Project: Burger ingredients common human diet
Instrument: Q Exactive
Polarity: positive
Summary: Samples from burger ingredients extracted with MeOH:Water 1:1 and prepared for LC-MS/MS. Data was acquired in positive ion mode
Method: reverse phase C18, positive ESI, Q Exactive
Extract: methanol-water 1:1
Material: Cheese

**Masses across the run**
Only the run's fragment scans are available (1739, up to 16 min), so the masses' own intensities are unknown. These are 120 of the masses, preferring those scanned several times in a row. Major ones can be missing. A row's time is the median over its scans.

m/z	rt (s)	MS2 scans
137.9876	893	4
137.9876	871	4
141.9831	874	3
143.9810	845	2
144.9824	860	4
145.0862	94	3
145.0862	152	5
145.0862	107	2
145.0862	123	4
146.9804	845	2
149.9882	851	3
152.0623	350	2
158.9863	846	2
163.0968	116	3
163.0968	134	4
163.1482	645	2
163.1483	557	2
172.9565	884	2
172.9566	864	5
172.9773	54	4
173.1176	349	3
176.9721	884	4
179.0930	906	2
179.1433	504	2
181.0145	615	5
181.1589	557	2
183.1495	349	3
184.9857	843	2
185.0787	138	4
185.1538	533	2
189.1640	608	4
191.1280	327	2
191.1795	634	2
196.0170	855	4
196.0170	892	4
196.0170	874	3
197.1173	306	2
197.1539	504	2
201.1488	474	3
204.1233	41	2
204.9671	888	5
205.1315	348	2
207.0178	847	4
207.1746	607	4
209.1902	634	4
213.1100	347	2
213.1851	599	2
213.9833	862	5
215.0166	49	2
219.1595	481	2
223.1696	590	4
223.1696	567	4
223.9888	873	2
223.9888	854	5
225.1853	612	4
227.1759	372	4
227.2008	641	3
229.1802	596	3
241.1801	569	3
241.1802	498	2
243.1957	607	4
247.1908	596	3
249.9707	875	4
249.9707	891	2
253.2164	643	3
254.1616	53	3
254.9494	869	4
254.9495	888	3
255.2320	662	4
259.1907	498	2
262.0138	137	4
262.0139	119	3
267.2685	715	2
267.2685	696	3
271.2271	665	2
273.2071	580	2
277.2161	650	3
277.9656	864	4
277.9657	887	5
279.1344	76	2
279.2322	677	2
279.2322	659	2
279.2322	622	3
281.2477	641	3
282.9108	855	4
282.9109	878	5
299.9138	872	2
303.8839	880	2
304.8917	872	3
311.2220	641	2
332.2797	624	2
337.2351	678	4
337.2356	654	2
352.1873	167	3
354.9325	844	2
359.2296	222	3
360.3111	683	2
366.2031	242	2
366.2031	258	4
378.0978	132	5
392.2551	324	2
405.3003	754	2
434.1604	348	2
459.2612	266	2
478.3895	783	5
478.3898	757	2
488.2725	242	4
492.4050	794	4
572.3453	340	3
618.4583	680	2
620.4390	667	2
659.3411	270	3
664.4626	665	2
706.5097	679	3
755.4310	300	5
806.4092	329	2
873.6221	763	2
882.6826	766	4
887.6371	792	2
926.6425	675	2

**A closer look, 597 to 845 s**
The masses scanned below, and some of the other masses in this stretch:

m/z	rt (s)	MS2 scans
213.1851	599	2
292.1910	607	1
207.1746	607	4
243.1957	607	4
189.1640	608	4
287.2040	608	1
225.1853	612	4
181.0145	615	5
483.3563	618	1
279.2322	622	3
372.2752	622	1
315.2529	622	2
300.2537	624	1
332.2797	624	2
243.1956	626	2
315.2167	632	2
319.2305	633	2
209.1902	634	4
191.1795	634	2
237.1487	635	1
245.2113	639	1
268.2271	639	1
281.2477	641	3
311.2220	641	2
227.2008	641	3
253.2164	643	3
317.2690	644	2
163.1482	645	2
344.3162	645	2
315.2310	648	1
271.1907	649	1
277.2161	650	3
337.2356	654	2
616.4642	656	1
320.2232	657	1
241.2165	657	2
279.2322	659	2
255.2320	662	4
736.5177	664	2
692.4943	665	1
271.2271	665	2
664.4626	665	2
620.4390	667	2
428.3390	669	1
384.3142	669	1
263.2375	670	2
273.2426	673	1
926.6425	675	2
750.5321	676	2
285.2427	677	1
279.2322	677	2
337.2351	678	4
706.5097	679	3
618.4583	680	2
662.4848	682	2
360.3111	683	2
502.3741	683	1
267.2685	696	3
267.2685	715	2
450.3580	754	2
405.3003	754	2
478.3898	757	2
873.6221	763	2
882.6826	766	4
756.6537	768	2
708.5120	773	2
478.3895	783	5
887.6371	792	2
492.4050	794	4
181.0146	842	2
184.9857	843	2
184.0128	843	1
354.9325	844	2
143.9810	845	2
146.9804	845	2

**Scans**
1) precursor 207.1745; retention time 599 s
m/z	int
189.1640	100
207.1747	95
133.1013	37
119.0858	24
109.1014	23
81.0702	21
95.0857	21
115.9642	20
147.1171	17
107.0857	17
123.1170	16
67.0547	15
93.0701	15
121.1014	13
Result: Assigned product ions: 189.1640 C14H21+, 133.1013 C10H13+, 119.0858 C9H11+. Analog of b-Caryophyllene oxide (C=C1CCC2OC2(C)CCC2C1CC2(C)C); mass difference -14.0157, -CH2. Ion C14H23O+, neutral C14H22O. Most simply one CH2 fewer (demethylated form or lower homolog), position undetermined. The scaffold is a hypothesis.

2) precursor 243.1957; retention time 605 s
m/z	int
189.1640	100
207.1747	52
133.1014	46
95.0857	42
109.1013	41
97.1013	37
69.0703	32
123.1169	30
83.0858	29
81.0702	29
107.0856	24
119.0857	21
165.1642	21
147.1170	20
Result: Assigned product ions: 207.1747 C14H23O+, 189.1640 C14H21+, 133.1014 C10H13+. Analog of 16-hydroxypalmitic acid (O=C(O)CCCCCCCCCCCCCCCO); mass difference -30.0470, -C2H6. So [M+H]+ of C14H26O3. Treat the relationship as a lead only.

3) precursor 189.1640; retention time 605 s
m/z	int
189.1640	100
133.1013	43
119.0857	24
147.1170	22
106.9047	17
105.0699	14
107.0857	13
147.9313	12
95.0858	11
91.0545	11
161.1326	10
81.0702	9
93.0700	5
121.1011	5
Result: Fragments: 147.1170 C11H15+, 133.1013 C10H13+, 119.0857 C9H11+, 105.0699 C8H9+. The ion is C14H21+. (p = 1.00)

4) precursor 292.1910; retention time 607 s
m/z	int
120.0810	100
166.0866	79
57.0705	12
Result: Assigned ions: 166.0866 C9H12NO2+, 120.0810 C8H10N+, 57.0705 C4H9+. [M+H]+, C17H25NO3, CCCCCCCC(=O)NC(Cc1ccccc1)C(=O)O, Phe-C8:0 [level 2]

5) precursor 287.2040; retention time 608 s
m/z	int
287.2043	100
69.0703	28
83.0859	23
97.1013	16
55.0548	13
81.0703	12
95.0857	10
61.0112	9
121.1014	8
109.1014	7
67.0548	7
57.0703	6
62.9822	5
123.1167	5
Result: Fragment formulas: 97.1013 C7H13+, 95.0857 C7H11+, 83.0859 C6H11+, 81.0703 C6H9+, 69.0703 C5H9+, 55.0548 C4H7+. Precursor ion composition C16H31O2S+; no structure assigned.

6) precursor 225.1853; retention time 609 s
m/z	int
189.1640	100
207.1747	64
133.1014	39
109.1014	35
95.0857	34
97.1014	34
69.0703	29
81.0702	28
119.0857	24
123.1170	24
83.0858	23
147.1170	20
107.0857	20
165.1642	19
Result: Appears at about the same time as scan 2, and the two masses fit one molecule, C14H26O3, as [M+H]+ there and [M+H-H2O]+ here. That would make the ion C14H25O2+.

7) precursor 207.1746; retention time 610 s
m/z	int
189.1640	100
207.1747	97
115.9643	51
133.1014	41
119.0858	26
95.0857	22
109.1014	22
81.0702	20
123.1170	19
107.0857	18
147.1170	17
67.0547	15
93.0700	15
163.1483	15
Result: Appears at about the same time as scan 2, and together they fit one molecule, C14H26O3, as [M+H]+ there and [M+H-2H2O]+ here. So this ion is probably C14H23O+.

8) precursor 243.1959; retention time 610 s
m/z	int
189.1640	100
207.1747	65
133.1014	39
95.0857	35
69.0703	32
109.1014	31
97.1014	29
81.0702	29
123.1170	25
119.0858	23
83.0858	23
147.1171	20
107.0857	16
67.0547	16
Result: Assigned product ions: 207.1747 C14H23O+, 189.1640 C14H21+, 133.1014 C10H13+, 109.1014 C8H13+, 95.0857 C7H11+, 69.0703 C5H9+. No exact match. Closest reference: 16-hydroxypalmitic acid, O=C(O)CCCCCCCCCCCCCCCO ([M+H]+ 273.2424), shifted by -30.0470 (-C2H6). Formula C14H26O3, [M+H]+. The scaffold is a hypothesis.

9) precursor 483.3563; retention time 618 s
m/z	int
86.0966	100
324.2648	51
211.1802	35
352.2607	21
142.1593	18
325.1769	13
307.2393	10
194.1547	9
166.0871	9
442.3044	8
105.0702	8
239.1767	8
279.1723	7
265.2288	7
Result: Fragments with one fitting formula: 166.0871 C9H12NO2+, 142.1593 C9H20N+, 105.0702 C8H9+, 86.0966 C5H12N+. Commonly read as 86.0966 (leucine or isoleucine immonium), though other structures fit. Formula: undetermined. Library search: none.

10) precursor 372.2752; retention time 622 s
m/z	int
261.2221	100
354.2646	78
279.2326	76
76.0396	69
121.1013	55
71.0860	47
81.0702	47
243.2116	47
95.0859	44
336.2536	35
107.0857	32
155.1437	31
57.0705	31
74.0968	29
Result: Assigned product ions: 354.2646 C20H36NO4+, 279.2326 C18H31O2+, 261.2221 C18H29O+, 121.1013 C9H13+, 76.0396 C2H6NO2+, 71.0860 C5H11+. Ion C20H38NO5+, likely [M+H]+ of C20H37NO5; structure open. (p = 0.98).
Ranked candidates for C20H37NO5 [M+H]+:
  CCCCCCCCC(O)C1CCC(CCCCC(=O)NCC(=O)O)O1 (in silico) (13%)
  none of these (87%)

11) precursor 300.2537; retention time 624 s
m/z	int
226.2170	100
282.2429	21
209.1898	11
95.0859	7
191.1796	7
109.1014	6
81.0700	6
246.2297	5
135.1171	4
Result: Assigned ions: 282.2429 C17H32NO2+, 226.2170 C14H28NO+, 209.1898 C14H25O+, 95.0859 C7H11+. Ion C17H34NO3+, likely [M+H]+ of C17H33NO3; structure open. (p = 0.79).
Ranked candidates for C17H33NO3 [M+H]+:
  CCC(=O)NCCCCCCCCCCCCCC(=O)O (in silico) (13%)
  none of these (87%)

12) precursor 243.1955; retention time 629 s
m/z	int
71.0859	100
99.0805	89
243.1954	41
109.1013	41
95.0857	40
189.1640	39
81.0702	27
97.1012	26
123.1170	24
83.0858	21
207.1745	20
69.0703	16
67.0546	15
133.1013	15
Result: Assigned product ions: 109.1013 C8H13+, 99.0805 C6H11O+, 95.0857 C7H11+, 71.0859 C5H11+. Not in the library, but it fragments like FA 18:2;O offset by -54.0470 = -C4H6. Formula C14H26O3, [M+H]+. The scaffold is a hypothesis.

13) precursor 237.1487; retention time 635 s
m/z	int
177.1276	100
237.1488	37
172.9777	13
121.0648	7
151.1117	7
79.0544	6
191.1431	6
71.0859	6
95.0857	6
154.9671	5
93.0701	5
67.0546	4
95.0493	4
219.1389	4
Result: Assigned ions: 177.1276 C12H17O+, 151.1117 C10H15O+, 121.0648 C8H9O+. The ion is C14H21O3+. (p = 1.00)

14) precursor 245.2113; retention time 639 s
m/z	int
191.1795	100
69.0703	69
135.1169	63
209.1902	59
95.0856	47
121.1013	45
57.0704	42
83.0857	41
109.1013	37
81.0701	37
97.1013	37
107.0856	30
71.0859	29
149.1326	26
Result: Peaks explained: 191.1795 C14H23+, 69.0703 C5H9+. Ion C14H29O3+, likely [M+H]+ of C14H28O3; structure open. (p = 0.98). Likely class: Fatty Acyls.
Ranked candidates for C14H28O3 [M+H]+:
  14-hydroxytetradecanoate, O=C(O)CCCCCCCCCCCCCO (18%)
  hydroxytetradecanoate, CCCCCCCCCCCC(O)CC(=O)O (6%)
  none of these (76%)

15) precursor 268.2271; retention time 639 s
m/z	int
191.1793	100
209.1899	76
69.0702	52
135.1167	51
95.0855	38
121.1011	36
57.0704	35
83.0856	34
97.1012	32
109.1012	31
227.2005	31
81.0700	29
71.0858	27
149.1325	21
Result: The ion is C16H30NO2+. Another ion of the same compound would help confirm this. (p = 0.98)

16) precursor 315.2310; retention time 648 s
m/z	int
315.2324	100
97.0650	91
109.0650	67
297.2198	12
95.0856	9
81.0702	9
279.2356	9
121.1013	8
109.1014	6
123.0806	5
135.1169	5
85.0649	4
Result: Assigned product ions: 109.0650 C7H9O+, 97.0650 C6H9O+, 95.0856 C7H11+, 81.0702 C6H9+. Putatively progesterone (C21H30O2, [M+H]+): CC(=O)C1CCC2C3CCC4=CC(=O)CCC4(C)C3CCC12C Could also be CC(=O)C1CCC2C3CC=C4CC(=O)CCC4(C)C3CCC12C.

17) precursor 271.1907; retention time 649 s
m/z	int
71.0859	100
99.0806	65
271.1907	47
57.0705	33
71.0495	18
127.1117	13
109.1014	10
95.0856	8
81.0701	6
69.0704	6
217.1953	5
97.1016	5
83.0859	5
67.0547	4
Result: Peaks explained: 99.0806 C6H11O+, 71.0859 C5H11+. The ion is C15H27O4+. (p = 0.98)

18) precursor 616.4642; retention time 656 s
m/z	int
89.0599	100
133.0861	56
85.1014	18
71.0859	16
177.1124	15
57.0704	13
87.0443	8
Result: Assigned product ions: 133.0861 C6H13O3+, 89.0599 C4H9O2+. Ion C30H66NO11+, likely [M+NH4]+ of C30H62O11; structure open. (p = 0.99). Likely class: Organooxygen compounds.
Ranked candidates for C30H62O11 [M+NH4]+:
  CCCCCCCCCCOCCOCCOCCOCCOCCOCCOCCOCCOCCOCCO (46%)
  none of these (54%)

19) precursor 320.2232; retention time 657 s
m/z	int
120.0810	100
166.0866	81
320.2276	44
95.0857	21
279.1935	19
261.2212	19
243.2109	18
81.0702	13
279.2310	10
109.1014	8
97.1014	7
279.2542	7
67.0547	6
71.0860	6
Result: Diagnostic: 120.0810 phenylalanine immonium. Level 2: Phe-C10:0 | C19H29NO3 | [M+H]+ | CCCCCCCCCC(=O)NC(Cc1ccccc1)C(=O)O

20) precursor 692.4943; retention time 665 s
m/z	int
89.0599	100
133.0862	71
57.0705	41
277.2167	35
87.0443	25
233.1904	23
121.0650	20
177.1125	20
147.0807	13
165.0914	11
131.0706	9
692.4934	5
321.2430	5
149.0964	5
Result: Fragment formulas: 277.2167 C18H29O2+, 233.1904 C16H25O+, 133.0862 C6H13O3+, 89.0599 C4H9O2+, 87.0443 C4H7O2+, 57.0705 C4H9+. Best formula C36H66O11 as [M+NH4]+; not identified further.

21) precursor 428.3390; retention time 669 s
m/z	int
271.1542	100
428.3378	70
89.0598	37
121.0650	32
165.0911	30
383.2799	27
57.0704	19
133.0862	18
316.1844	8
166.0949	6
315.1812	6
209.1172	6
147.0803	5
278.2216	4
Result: Fragment formulas: 383.2799 C22H39O5+, 271.1542 C14H23O5+, 165.0911 C10H13O2+, 121.0650 C8H9O+. Ion C24H46NO5+, likely [M+NH4]+ of C24H42O5; structure open. (p = 0.96)

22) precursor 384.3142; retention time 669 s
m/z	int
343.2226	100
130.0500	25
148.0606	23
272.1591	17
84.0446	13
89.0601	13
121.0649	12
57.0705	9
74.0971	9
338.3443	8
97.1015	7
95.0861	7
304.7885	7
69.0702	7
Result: Fragments with one fitting formula: 148.0606 C5H10NO4+, 130.0500 C5H8NO3+, 121.0649 C8H9O+, 89.0601 C4H9O2+, 84.0446 C4H6NO+. Formula: undetermined. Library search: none.

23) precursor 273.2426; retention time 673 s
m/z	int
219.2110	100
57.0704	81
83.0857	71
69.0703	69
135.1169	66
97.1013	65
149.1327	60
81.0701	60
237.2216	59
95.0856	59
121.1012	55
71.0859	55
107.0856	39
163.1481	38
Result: Assigned ions: 219.2110 C16H27+, 83.0857 C6H11+, 69.0703 C5H9+, 57.0704 C4H9+. Ion C16H33O3+, likely [M+H]+ of C16H32O3; structure open. (p = 0.99)

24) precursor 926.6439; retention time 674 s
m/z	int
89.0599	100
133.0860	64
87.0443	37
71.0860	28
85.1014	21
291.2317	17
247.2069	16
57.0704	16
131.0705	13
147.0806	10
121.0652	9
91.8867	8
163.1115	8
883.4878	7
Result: Fragments with one fitting formula: 133.0860 C6H13O3+, 89.0599 C4H9O2+, 87.0443 C4H7O2+, 85.1014 C6H13+, 71.0860 C5H11+. Commonly read as 133.0860 (polyethylene glycol unit), 89.0599 (polyethylene glycol unit), though other structures fit. Formula: undetermined. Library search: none.

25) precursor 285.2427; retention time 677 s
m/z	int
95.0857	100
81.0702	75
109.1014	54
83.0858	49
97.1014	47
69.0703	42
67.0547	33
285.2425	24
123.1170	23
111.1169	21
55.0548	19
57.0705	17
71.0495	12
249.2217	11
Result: Fragment formulas: 109.1014 C8H13+, 95.0857 C7H11+, 81.0702 C6H9+. The ion is C17H33O3+. (p = 1.00)

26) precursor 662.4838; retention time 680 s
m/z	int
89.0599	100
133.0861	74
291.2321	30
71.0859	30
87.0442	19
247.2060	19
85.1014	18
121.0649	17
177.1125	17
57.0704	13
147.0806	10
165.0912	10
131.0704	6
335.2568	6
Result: Level 3: related to the [M+NH4]+ ion of Nonoxynol-9, CCCCCCCCCc1ccc(OCCOCCOCCOCCOCCOCCOCCOCCOCCO)cc1, with +C2H4 (+28.0313 Da). Ion C35H68NO10+, neutral C35H64O10.

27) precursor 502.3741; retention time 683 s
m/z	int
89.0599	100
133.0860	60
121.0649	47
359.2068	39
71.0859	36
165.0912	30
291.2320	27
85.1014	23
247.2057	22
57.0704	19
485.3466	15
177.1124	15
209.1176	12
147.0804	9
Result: Peaks explained: 359.2068 C18H31O7+, 121.0649 C8H9O+. The ion is C27H52NO7+. (p = 1.00)

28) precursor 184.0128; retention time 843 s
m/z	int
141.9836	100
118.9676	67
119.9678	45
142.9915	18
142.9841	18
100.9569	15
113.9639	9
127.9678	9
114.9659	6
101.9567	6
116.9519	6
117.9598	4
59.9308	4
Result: Likely inorganic or metal-containing ion. (p = 0.80)

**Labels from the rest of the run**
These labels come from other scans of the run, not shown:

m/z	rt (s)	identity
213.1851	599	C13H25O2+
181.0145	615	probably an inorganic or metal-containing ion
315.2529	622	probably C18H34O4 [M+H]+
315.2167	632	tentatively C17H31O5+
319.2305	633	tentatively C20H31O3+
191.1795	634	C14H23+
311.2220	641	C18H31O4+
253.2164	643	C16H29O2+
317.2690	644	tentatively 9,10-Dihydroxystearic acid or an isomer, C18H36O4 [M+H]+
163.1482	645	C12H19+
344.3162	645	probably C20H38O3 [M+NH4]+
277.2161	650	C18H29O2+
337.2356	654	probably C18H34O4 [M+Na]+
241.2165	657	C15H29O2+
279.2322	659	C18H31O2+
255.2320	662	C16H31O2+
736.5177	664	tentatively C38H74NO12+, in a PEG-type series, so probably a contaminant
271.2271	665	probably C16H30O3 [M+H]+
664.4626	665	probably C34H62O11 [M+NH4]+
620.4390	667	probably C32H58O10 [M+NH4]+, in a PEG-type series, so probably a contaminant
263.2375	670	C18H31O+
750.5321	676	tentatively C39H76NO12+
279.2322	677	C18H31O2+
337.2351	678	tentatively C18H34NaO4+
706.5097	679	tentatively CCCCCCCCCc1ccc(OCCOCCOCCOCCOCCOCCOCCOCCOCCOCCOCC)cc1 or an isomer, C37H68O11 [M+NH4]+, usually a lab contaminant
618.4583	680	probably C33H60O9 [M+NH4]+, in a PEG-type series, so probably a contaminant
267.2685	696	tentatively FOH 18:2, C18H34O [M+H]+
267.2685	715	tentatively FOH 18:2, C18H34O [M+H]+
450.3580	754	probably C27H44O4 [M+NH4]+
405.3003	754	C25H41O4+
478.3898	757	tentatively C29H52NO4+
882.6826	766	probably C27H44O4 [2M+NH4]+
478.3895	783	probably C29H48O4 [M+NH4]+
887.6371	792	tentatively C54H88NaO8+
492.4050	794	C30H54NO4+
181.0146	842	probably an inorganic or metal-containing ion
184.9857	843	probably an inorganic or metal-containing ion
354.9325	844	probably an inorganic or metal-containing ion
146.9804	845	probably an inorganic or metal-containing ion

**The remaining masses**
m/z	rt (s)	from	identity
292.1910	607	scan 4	putatively Phe-C8:0, C17H25NO3 [M+H]+
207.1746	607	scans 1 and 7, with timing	probably [M+H-2H2O]+ of the molecule that gives 243.1957 (C14H26O3)
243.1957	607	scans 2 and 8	probably C14H26O3 [M+H]+
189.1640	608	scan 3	C14H21+
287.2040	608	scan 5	C16H31O2S+
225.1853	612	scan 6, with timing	probably [M+H-H2O]+ of the molecule that gives 243.1957 (C14H26O3)
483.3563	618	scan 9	unlabelled
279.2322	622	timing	probably [M+H-2H2O]+ of the molecule that gives 315.2529 (C18H34O4)
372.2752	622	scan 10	probably C20H37NO5 [M+H]+
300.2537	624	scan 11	probably C17H33NO3 [M+H]+
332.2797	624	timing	probably [M+NH4]+ of the molecule that gives 315.2529 (C18H34O4)
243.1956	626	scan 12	probably C14H26O3 [M+H]+
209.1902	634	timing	probably [M+H-2H2O]+ of the molecule that gives 245.2113 (C14H28O3)
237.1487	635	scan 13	C14H21O3+
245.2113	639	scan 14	probably C14H28O3 [M+H]+
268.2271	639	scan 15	probably C16H30NO2+
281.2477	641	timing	probably [M+H-2H2O]+ of the molecule that gives 317.2690 (tentatively 9,10-Dihydroxystearic acid or an isomer)
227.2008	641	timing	probably [M+H-H2O]+ of the molecule that gives 245.2113 (C14H28O3)
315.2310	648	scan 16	putatively progesterone or an isomer, C21H30O2 [M+H]+
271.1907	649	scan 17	C15H27O4+
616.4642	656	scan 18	probably C30H62O11 [M+NH4]+, in a PEG-type series, so probably a contaminant
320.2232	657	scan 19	putatively Phe-C10:0, C19H29NO3 [M+H]+
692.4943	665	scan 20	probably C36H66O11 [M+NH4]+, in a PEG-type series, so probably a contaminant
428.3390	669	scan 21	probably C24H42O5 [M+NH4]+, in a PEG-type series, so probably a contaminant
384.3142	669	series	likely a PEG-type polymer or detergent, in a series with steps of C2H4O
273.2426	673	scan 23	probably C16H32O3 [M+H]+
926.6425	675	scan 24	unlabelled
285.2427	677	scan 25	C17H33O3+
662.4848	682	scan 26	probably C35H64O10 [M+NH4]+, in a PEG-type series, so probably a contaminant
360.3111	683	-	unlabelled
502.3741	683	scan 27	C27H52NO7+, in a PEG-type series, so probably a contaminant
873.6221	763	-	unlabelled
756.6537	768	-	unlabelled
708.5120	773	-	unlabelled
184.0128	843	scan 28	probably an inorganic or metal-containing ion
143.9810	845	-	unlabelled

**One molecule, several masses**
- At 607 s, 3 masses probably come from one molecule, C14H26O3: 243.1957 [M+H]+, 225.1853 [M+H-H2O]+ and 207.1746 [M+H-2H2O]+.
- At 622 s, 3 masses probably come from one molecule, C18H34O4: 315.2529 [M+H]+, 332.2797 [M+NH4]+ and 279.2322 [M+H-2H2O]+.
- At 639 s, 3 masses probably come from one molecule, C14H28O3: 245.2113 [M+H]+, 227.2008 [M+H-H2O]+ and 209.1902 [M+H-2H2O]+.
- At 644 s, 2 masses probably come from one molecule, tentatively 9,10-Dihydroxystearic acid or an isomer (C18H36O4): 317.2690 [M+H]+ and 281.2477 [M+H-2H2O]+.